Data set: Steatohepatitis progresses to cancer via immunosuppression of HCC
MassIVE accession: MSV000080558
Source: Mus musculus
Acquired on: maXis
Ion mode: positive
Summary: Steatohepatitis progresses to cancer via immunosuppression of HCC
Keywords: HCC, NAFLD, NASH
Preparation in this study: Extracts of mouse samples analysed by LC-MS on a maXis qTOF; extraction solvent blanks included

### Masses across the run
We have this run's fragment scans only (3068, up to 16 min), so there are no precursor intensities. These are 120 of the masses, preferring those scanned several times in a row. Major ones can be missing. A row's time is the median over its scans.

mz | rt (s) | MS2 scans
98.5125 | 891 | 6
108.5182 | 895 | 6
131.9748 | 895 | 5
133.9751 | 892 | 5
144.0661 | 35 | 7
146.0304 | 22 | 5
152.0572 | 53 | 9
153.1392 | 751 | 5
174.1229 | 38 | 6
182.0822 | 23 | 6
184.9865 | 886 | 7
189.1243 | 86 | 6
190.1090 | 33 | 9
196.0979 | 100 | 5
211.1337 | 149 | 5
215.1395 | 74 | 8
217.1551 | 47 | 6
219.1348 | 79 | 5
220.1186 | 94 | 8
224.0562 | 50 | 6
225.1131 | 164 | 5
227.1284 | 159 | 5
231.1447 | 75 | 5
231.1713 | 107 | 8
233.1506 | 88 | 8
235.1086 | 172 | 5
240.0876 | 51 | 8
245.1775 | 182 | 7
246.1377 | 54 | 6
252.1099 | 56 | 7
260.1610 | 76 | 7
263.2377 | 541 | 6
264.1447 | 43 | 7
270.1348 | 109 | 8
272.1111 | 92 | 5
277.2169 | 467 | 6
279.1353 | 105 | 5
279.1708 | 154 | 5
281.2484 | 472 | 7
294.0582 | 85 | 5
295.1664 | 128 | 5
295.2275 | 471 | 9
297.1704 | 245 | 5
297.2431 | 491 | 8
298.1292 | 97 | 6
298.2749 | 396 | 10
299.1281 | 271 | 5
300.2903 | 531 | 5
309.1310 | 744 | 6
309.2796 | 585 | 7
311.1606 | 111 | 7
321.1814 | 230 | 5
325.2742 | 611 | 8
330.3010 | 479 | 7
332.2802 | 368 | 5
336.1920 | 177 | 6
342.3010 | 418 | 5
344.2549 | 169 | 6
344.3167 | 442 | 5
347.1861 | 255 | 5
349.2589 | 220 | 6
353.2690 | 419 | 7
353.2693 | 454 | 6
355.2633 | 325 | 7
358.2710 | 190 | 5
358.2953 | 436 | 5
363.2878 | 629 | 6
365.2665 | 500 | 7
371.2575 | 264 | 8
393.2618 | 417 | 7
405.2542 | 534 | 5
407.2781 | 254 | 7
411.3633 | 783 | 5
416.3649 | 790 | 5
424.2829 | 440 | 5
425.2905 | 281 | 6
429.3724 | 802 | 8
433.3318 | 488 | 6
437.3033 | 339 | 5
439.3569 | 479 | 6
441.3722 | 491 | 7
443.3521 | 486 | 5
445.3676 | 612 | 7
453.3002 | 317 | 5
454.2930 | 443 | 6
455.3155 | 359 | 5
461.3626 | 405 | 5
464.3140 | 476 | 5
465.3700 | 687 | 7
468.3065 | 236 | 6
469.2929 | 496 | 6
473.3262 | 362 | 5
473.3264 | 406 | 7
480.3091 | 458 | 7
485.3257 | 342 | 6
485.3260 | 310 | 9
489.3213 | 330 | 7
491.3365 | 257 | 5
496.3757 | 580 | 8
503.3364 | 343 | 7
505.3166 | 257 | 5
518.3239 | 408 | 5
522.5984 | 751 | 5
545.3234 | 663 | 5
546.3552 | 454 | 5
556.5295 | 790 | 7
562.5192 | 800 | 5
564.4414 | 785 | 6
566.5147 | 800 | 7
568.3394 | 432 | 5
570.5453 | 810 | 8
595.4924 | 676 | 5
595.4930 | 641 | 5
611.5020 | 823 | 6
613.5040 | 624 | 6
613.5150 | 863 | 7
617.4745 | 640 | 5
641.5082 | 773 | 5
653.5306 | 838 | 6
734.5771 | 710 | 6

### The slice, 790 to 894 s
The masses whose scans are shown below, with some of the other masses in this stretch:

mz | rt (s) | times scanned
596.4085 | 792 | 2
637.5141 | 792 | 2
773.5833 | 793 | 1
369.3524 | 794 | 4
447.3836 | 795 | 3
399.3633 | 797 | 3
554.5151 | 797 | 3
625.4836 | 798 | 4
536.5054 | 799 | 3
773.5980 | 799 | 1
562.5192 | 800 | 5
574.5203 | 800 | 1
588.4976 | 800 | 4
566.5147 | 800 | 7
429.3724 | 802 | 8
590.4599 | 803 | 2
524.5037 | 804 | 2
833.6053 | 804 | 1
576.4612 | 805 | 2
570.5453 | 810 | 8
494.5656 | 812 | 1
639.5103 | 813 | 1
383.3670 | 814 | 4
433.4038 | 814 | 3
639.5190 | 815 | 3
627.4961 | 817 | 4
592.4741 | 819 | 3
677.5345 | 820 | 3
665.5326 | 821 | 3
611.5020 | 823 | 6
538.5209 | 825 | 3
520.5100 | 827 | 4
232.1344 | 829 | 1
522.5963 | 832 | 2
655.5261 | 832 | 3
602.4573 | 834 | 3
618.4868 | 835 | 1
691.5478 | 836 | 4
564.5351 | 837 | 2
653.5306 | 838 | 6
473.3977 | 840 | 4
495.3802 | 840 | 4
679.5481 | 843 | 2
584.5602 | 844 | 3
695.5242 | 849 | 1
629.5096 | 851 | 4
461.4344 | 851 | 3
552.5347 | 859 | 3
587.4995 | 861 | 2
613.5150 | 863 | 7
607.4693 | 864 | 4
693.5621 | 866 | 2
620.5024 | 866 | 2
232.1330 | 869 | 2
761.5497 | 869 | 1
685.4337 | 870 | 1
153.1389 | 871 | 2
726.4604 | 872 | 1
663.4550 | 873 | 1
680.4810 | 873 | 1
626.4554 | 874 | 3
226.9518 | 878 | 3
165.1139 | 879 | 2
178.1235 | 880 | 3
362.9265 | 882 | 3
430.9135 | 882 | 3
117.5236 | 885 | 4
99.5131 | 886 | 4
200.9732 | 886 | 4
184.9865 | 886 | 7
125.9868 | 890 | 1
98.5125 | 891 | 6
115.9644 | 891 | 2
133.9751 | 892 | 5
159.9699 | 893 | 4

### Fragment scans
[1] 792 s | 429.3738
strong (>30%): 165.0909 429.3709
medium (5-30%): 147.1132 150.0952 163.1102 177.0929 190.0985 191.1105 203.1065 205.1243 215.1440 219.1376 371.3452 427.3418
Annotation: Composition C29H49O2+; not identified further.
Peak assignments: 429.3709: precursor; 219.1376: C14H19O2+; 215.1440: C15H19O+; 205.1243: C13H17O2+; 203.1065: C13H15O2+; 177.0929: C11H13O2+; 165.0909: C10H13O2+

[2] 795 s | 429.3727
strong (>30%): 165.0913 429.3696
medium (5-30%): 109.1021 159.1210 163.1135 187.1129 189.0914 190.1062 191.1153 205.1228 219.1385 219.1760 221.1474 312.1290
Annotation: Composition C29H49O2+; not identified further.
Peak assignments: 429.3696: precursor; 219.1760: C15H23O+; 219.1385: C14H19O2+; 205.1228: C13H17O2+; 189.0914: C12H13O2+; 187.1129: C13H15O+; 165.0913: C10H13O2+; 163.1135: C11H15O+; 109.1021: C8H13+

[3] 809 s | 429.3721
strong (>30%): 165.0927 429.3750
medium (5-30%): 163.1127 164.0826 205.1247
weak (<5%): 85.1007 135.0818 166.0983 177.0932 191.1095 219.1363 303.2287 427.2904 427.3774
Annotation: Composition C29H49O2+; not identified further.
Peak assignments: 429.3750: precursor; 165.0927: C10H13O2+; 163.1127: C11H15O+; 135.0818: C9H11O+; 85.1007: C6H13+

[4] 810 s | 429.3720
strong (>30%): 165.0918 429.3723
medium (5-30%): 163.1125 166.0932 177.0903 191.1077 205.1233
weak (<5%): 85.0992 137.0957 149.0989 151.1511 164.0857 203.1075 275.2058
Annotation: Composition C29H49O2+; not identified further.
Peak assignments: 429.3723: precursor; 205.1233: C13H17O2+; 203.1075: C13H15O2+; 191.1077: C12H15O2+; 177.0903: C11H13O2+; 165.0918: C10H13O2+; 163.1125: C11H15O+; 137.0957: C9H13O+
Structure candidates for C29H48O2 [M+H]+, most likely first: 0.26 Cc1c(C)c2c(c(C)c1O)CCC(C)(C=CCC(C)CCCC(C)CCCC(C)C)O2; 0.74 not listed

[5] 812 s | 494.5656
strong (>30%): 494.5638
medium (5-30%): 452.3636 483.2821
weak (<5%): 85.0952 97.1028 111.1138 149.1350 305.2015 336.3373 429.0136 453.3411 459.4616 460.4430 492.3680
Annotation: Fragments with one fitting formula: 97.1028 C7H13+. No confident formula. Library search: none.

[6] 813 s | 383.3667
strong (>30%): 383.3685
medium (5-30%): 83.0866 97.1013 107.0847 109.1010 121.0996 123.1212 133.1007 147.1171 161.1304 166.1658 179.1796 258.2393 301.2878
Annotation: Composition C28H47+; not identified further.
Peak assignments: 383.3685: precursor; 301.2878: C22H37+ (loss of C6H10); 179.1796: C13H23+; 147.1171: C11H15+; 133.1007: C10H13+; 109.1010: C8H13+; 107.0847: C8H11+; 97.1013: C7H13+; 83.0866: C6H11+
Structure candidates, most likely first: 0.24 Campesterol, CC(C)C(C)CCC(C)C1CCC2C3CC=C4CC(O)CCC4(C)C3CCC12C as [M+H-H2O]+; 0.08 CCC(C=CC(C)C1CCC2C3CC=C4CCCCC4(C)C3CCC12C)CC as [M+H]+; 0.08 CC1=CC2=CCC3C(CCC4(C)C(C(C)CCCC(C)C)CCC34)C2(C)CC1 as [M+H]+; 0.60 not listed

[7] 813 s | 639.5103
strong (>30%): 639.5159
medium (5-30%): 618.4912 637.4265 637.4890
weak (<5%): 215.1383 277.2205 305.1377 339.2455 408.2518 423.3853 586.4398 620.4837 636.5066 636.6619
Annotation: No confident formula. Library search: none.

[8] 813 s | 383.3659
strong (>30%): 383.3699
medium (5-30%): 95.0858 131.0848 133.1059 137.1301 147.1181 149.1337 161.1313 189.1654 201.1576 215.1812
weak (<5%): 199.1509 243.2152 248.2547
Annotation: Ion formula probably C28H47+.

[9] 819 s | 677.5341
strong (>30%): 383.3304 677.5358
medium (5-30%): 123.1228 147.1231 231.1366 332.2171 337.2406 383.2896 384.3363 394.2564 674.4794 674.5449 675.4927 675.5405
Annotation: Fragments with one fitting formula: 147.1231 C5H15N4O+. No confident formula. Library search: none.

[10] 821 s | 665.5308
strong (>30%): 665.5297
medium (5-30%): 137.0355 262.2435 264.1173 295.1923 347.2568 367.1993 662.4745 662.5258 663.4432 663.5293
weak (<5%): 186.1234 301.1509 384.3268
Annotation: No confident formula. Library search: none.

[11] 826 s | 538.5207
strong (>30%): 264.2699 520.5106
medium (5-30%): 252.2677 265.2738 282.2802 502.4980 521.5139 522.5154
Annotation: Level 3: Cer 18:1;O2/16:0 | C34H67NO3 | [M+H]+. Double-bond positions are not determined.
Peak assignments: 520.5106: C34H66NO2+ (loss of H2O); 502.4980: C34H64NO+ (loss of 2 H2O); 282.2802: C18H36NO+; 264.2699: C18H34N+; 252.2677: C17H34N+

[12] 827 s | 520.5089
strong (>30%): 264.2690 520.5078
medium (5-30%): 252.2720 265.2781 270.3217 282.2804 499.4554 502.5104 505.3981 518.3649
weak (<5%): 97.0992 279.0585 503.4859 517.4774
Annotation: Comes out with scan 11, and together they fit one molecule, C34H67NO3, as [M+H]+ there and [M+H-H2O]+ here. That would make the ion C34H66NO2+.
Peak assignments: 520.5078: precursor; 503.4859: C34H63O2+ (loss of NH3); 282.2804: C18H36NO+; 264.2690: C18H34N+

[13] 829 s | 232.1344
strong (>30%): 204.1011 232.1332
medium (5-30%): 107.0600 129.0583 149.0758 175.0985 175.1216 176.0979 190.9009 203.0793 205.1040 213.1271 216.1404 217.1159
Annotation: Candidate ion formulas, none certain: C14H18NO2+, score 0.79. The first would be C14H17NO2 as [M+H]+. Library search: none.

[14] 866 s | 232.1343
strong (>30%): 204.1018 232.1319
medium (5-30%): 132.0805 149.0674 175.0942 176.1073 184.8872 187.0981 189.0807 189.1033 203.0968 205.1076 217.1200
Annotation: Ion C14H18NO2+, likely [M+H]+ of C14H17NO2; structure open.
Peak assignments: 232.1319: precursor; 204.1018: C12H14NO2+ (loss of C2H4); 176.1073: C11H14NO+ (loss of C3H4O); 132.0805: C9H10N+

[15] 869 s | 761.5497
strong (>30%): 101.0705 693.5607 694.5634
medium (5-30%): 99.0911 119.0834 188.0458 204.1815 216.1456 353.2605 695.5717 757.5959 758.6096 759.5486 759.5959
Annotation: Fragments with one fitting formula: 101.0705 C4H9N2O+, 99.0911 C5H11N2+. No confident formula. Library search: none.

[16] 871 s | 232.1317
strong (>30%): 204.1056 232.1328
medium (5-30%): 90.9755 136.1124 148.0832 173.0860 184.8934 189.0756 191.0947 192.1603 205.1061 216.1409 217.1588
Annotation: Composition C14H18NO2+; not identified further. A better scan would help confirm this.

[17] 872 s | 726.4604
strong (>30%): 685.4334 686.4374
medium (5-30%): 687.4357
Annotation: Candidate ion formulas, none certain: C42H64NO9+, score 0.10. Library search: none.

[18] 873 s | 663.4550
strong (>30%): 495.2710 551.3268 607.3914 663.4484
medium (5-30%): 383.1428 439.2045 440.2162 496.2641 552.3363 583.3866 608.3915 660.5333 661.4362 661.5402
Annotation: Level 3: C42H63O4P | [M+H]+ | Tris(2,4-di-tert-butylphenyl)phosphate or isomer | CC(C)(C)c1ccc(OP(=O)(Oc2ccc(C(C)(C)C)cc2C(C)(C)C)Oc2ccc(C(C)(C)C)cc2C(C)(C)C)c(C(C)(C)C)c1.
Peak assignments: 663.4484: precursor; 607.3914: C38H56O4P+ (loss of C4H8); 551.3268: C34H48O4P+; 495.2710: C30H40O4P+; 439.2045: C26H32O4P+; 383.1428: C22H24O4P+

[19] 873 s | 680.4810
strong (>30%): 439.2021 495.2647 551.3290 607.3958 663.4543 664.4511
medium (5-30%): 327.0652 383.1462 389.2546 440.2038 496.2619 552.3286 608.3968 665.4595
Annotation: Elutes with scan 18, and together they fit one molecule, C42H63O4P, as [M+H]+ there and [M+NH4]+ here. That would make the ion C42H67NO4P+.
Peak assignments: 664.4511: C41H63NO4P+ (loss of CH4); 663.4543: C42H64O4P+ (loss of NH3); 607.3958: C38H56O4P+ (loss of C4H11N); 552.3286: C33H47NO4P+; 551.3290: C34H48O4P+; 496.2619: C29H39NO4P+; 495.2647: C30H40O4P+; 439.2021: C26H32O4P+

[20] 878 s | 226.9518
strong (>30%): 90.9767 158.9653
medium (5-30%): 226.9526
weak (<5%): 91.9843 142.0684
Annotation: Reads as salt cluster ion.

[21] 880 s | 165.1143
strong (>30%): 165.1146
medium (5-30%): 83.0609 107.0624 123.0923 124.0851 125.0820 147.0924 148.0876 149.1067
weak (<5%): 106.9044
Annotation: Composition C8H13N4+; not identified further. A better scan would help confirm this.

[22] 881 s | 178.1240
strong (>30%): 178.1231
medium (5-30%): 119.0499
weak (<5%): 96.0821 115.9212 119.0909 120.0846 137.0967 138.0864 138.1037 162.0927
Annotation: Ion C11H16NO+, likely [M+H]+ of C11H15NO; structure open. A better scan would help confirm this.
Peak assignments: 178.1231: precursor; 162.0927: C10H12NO+ (loss of CH4); 137.0967: C9H13O+ (loss of C2H3N); 119.0499: C8H7O+ (loss of C3H9N); 96.0821: C6H10N+ (loss of C5H6O)

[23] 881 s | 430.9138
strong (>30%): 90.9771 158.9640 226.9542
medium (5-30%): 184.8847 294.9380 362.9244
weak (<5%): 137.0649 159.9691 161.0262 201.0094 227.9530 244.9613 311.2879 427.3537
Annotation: Reads as salt cluster ion.

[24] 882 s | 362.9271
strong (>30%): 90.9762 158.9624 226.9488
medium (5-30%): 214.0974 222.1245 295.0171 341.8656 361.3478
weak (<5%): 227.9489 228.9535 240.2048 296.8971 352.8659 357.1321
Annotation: Reads as salt cluster ion.

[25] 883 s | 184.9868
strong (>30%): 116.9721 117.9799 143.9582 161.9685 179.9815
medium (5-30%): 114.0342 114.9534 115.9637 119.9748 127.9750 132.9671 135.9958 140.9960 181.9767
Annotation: Reads as inorganic or metal-containing ion.

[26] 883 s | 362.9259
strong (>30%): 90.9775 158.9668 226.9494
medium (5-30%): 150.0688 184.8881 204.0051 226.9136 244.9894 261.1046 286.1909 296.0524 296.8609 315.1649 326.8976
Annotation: Reads as salt cluster ion.

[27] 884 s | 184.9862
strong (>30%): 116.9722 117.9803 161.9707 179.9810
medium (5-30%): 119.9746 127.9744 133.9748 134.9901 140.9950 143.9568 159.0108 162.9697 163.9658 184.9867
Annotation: Reads as inorganic or metal-containing ion.

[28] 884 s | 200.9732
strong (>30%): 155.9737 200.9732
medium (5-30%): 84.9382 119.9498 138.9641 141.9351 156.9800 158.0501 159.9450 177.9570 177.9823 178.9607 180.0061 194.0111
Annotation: Reads as inorganic or metal-containing ion. A better scan would help confirm this.

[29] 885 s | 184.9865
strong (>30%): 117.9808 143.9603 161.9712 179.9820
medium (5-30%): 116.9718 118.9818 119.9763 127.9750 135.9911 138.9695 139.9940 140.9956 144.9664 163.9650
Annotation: Reads as inorganic or metal-containing ion.

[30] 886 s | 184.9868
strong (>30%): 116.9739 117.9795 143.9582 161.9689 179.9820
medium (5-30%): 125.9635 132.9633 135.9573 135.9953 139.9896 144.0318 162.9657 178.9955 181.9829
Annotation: Reads as inorganic or metal-containing ion.

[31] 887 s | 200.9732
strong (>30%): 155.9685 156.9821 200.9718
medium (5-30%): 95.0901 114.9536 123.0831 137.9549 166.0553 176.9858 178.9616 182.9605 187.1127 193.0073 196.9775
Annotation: Reads as inorganic or metal-containing ion. A better scan would help confirm this.

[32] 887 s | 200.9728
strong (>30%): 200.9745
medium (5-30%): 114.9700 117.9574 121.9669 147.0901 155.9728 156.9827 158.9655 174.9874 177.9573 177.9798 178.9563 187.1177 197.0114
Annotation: Reads as inorganic or metal-containing ion. A better scan would help confirm this.

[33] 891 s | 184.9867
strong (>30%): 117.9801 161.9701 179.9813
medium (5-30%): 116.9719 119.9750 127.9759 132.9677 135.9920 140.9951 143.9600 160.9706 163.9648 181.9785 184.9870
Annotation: Reads as inorganic or metal-containing ion.

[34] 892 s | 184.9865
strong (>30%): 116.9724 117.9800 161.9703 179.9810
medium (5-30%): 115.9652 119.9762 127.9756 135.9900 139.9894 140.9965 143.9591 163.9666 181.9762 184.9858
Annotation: Reads as inorganic or metal-containing ion.

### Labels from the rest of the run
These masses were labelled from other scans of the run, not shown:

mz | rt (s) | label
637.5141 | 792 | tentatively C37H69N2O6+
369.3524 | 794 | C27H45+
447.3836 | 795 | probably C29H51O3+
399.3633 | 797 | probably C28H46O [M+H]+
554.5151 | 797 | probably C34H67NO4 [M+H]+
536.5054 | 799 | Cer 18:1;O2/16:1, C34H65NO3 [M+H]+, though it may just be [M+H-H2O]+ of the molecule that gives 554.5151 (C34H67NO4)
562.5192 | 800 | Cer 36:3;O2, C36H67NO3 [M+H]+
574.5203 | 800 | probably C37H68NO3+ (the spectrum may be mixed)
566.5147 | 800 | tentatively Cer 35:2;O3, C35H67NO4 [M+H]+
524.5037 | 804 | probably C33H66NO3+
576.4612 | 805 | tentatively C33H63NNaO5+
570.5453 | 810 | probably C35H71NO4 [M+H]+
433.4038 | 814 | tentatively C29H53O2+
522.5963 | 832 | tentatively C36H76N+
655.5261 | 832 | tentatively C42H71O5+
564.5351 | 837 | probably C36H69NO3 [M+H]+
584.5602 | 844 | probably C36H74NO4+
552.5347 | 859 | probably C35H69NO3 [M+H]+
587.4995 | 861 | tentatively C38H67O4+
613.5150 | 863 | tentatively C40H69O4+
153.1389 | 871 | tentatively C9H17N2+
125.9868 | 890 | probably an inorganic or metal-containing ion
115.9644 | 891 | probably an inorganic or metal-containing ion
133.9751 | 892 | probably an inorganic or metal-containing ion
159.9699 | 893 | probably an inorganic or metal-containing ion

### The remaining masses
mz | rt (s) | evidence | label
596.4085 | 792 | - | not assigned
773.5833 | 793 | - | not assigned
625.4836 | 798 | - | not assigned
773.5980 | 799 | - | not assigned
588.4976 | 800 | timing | probably [M+Na]+ of the molecule that gives 566.5147 (tentatively Cer 35:2;O3)
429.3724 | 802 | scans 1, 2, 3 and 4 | C29H49O2+
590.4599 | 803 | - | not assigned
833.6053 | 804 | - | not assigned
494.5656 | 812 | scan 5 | not assigned
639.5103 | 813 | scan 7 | not assigned
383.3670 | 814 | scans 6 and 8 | C28H47+
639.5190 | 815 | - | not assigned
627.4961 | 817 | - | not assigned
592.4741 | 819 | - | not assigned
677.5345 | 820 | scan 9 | not assigned
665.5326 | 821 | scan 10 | not assigned
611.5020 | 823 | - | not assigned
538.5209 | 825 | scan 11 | Cer 18:1;O2/16:0, C34H67NO3 [M+H]+
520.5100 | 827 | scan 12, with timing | probably [M+H-H2O]+ of the molecule that gives 538.5209 (Cer 18:1;O2/16:0)
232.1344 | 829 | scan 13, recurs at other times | not assigned (perhaps background, or a peak's tail)
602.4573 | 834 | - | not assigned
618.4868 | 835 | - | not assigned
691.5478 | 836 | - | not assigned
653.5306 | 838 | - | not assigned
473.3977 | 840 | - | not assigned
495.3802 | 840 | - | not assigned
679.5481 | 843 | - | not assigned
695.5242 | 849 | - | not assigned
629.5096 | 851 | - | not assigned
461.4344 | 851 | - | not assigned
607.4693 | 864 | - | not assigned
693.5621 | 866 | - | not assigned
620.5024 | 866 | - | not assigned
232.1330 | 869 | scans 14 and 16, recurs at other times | probably C14H17NO2 [M+H]+ (perhaps background, or a peak's tail)
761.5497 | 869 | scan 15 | not assigned
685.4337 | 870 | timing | probably [M+Na]+ of the molecule that gives 663.4550 (tentatively Tris(2,4-di-tert-butylphenyl)phosphate or an isomer), usually a lab contaminant
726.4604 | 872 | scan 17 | not assigned
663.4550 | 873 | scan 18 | tentatively Tris(2,4-di-tert-butylphenyl)phosphate or an isomer, C42H63O4P [M+H]+, usually a lab contaminant
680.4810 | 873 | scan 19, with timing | probably [M+NH4]+ of the molecule that gives 663.4550 (tentatively Tris(2,4-di-tert-butylphenyl)phosphate or an isomer), usually a lab contaminant
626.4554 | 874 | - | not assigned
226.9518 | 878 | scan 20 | probably a salt cluster ion
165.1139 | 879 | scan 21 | probably C8H13N4+
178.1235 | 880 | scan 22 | probably C11H15NO [M+H]+
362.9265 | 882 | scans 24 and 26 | probably a salt cluster ion
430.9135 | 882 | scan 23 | probably a salt cluster ion
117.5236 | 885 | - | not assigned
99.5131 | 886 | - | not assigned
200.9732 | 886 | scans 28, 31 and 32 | probably an inorganic or metal-containing ion
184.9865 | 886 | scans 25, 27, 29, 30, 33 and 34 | probably an inorganic or metal-containing ion
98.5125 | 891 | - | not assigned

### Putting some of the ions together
- At 800 s, 2 masses probably come from one molecule, tentatively Cer 35:2;O3 (C35H67NO4): 566.5147 [M+H]+ and 588.4976 [M+Na]+.
- At 825 s, 2 masses probably come from one molecule, Cer 18:1;O2/16:0 (C34H67NO3): 538.5209 [M+H]+ and 520.5100 [M+H-H2O]+.
- At 873 s, 3 masses probably come from one molecule, tentatively Tris(2,4-di-tert-butylphenyl)phosphate or an isomer (C42H63O4P), usually a lab contaminant: 663.4550 [M+H]+, 685.4337 [M+Na]+ and 680.4810 [M+NH4]+.